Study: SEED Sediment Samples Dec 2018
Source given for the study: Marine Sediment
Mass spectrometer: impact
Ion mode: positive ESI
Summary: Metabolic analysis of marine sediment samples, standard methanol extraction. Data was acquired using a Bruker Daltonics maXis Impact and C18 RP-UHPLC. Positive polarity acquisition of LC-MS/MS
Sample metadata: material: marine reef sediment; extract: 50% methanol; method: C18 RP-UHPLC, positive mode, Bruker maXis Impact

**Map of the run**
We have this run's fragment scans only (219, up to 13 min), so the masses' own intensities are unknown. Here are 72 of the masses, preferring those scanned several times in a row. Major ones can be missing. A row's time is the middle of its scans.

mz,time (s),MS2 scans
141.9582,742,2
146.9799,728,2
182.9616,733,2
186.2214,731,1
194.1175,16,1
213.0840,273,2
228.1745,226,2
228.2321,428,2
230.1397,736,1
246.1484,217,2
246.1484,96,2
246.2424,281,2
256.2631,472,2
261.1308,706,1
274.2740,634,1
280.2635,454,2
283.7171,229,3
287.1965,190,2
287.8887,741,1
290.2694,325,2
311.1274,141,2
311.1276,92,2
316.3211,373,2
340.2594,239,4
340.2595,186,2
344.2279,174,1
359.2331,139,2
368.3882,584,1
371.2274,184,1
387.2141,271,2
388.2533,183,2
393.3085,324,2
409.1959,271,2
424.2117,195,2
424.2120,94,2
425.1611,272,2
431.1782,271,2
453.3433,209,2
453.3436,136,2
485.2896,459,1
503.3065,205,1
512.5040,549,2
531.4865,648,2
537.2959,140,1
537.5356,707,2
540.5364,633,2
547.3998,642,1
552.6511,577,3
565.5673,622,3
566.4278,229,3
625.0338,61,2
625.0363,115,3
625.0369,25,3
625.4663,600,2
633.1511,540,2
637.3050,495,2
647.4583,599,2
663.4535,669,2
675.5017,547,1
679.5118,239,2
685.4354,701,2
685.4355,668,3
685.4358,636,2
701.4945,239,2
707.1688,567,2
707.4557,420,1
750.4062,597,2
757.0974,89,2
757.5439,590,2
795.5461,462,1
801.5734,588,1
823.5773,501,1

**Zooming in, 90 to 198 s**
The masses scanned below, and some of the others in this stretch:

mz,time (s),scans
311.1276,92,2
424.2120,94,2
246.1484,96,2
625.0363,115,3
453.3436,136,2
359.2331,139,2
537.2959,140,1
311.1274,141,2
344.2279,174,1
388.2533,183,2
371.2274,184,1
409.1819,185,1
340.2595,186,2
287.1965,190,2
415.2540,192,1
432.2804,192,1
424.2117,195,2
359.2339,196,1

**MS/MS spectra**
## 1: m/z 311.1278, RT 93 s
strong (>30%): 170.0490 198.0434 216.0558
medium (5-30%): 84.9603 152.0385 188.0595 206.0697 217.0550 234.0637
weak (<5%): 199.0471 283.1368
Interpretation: Reads as calcium adduct ion (CaC13H23N2O4+).

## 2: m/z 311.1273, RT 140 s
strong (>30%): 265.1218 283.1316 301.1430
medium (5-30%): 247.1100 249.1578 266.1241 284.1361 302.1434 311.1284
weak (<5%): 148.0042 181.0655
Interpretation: Best ion formula, uncertain: C19H19O4+.
Fragment ions:
- 311.1284: C19H19O4+ (precursor)
- 283.1316: C18H19O3+
- 265.1218: C18H17O2+
- 181.0655: C13H9O+

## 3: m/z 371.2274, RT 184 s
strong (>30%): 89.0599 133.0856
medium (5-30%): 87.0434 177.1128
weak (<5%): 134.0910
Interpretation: C16H34O9, seen as [M+H]+; assigned to Octaethylene glycol, OCCOCCOCCOCCOCCOCCOCCOCCO. Likely class: Organooxygen compounds.
Fragment ions:
- 177.1128: C8H17O4+ (*CCOCCOCCOCCO)
- 133.0856: C6H13O3+ (*CCOCCOCCO)
- 89.0599: C4H9O2+ (*CCOCCO)
- 87.0434: C4H7O2+
Chance of each structure for C16H34O9 [M+H]+:
- Octaethylene glycol, OCCOCCOCCOCCOCCOCCOCCOCCO: 0.91
- other: 0.09

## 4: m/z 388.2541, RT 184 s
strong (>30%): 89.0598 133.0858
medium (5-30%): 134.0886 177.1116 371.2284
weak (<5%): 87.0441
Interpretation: Elutes with scan 3, and together they fit one molecule, C16H34O9, as [M+H]+ there and [M+NH4]+ here. Likely Octaethylene glycol, OCCOCCOCCOCCOCCOCCOCCOCCO (C16H34O9, [M+NH4]+). Likely class: Organooxygen compounds.
Fragment ions:
- 371.2284: C16H35O9+
- 177.1116: C8H17O4+ (*CCOCCOCCOCCO)
- 133.0858: C6H13O3+ (*CCOCCOCCO)
- 89.0598: C4H9O2+ (*CCOCCO)
- 87.0441: C4H7O2+
Chance of each structure for C16H34O9 [M+NH4]+:
- Octaethylene glycol, OCCOCCOCCOCCOCCOCCOCCOCCO: 0.87
- other: 0.13

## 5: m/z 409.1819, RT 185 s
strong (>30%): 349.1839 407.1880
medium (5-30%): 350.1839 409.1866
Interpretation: Appears at about the same time as scan 3, and the two masses fit one molecule, C16H34O9, as [M+H]+ there and [M+K]+ here. So this ion is probably C16H34KO9+.

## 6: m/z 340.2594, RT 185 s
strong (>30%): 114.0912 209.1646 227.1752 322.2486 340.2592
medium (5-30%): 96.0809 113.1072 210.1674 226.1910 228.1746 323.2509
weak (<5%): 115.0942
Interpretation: Likely O=C1CCCCCNC(=O)CCCCCNC(=O)CCCCCN1 (C18H33N3O3, [M+H]+). Likely class: Lactams.
Fragment ions:
- 340.2592: C18H34N3O3+ (precursor)
- 322.2486: C18H32N3O2+
- 228.1746: C16H22N+
- 227.1752: C12H23N2O2+
- 226.1910: C12H24N3O+
- 209.1646: C12H21N2O+
- 114.0912: C6H12NO+
- 113.1072: C6H13N2+
- 96.0809: C6H10N+
Chance of each structure for C18H33N3O3 [M+H]+:
- O=C1CCCCCNC(=O)CCCCCNC(=O)CCCCCN1: 0.74
- other: 0.26

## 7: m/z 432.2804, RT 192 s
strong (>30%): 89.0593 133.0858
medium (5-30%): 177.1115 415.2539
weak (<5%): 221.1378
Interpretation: Likely Nonaethylene glycol, OCCOCCOCCOCCOCCOCCOCCOCCOCCO (C18H38O10, [M+NH4]+). Likely class: Organooxygen compounds.
Fragment ions:
- 415.2539: C18H39O10+
- 221.1378: C10H21O5+ (*CCOCCOCCOCCOCCO)
- 177.1115: C8H17O4+ (*CCOCCOCCOCCO)
- 133.0858: C6H13O3+ (*CCOCCOCCO)
- 89.0593: C4H9O2+ (*CCOCCO)
Chance of each structure for C18H38O10 [M+NH4]+:
- Nonaethylene glycol, OCCOCCOCCOCCOCCOCCOCCOCCOCCO: 0.87
- other: 0.13

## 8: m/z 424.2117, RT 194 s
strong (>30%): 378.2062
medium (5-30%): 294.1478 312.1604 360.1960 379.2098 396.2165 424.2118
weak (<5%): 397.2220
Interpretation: Best ion formula, uncertain: C25H30NO5+.
Fragment ions:
- 424.2118: C25H30NO5+ (precursor)
- 396.2165: C24H30NO4+
- 378.2062: C24H28NO3+
- 360.1960: C24H26NO2+
- 294.1478: C19H20NO2+

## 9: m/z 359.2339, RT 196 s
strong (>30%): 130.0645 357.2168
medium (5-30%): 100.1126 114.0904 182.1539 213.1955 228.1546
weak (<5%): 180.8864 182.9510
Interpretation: Low-mass fragments fit 130.0645 C9H8N+, 100.1126 C6H14N+. Often a marker: 130.0645 (indole methylene); isomers are possible. Ranked ion formulas (unconfirmed): C21H31N2O3+ 0.40.

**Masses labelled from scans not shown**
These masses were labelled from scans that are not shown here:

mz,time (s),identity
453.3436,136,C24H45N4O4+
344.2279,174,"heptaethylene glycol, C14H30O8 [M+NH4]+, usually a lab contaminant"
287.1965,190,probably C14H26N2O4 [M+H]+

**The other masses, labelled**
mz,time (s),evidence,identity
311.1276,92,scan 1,probably a calcium adduct ion
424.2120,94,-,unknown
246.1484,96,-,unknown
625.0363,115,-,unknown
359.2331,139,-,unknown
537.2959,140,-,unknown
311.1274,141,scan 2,tentatively C19H19O4+
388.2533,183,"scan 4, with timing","probably [M+NH4]+ of the molecule that gives 371.2274 (Octaethylene glycol), usually a lab contaminant"
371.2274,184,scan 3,"Octaethylene glycol, C16H34O9 [M+H]+, usually a lab contaminant"
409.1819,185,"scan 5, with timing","probably [M+K]+ of the molecule that gives 371.2274 (Octaethylene glycol), usually a lab contaminant"
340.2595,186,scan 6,"likely O=C1CCCCCNC(=O)CCCCCNC(=O)CCCCCN1, C18H33N3O3 [M+H]+, usually a lab contaminant"
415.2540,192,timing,"probably [M+H]+ of the molecule that gives 432.2804 (likely Nonaethylene glycol), usually a lab contaminant"
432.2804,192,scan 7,"likely Nonaethylene glycol, C18H38O10 [M+NH4]+, usually a lab contaminant"
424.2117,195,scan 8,tentatively C25H30NO5+
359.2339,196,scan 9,unknown

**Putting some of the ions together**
- At 184 s, 3 masses probably come from one molecule, Octaethylene glycol (C16H34O9), usually a lab contaminant: 371.2274 [M+H]+, 388.2533 [M+NH4]+ and 409.1819 [M+K]+.
- At 192 s, 2 masses probably come from one molecule, likely Nonaethylene glycol (C18H38O10), usually a lab contaminant: 432.2804 [M+NH4]+ and 415.2540 [M+H]+.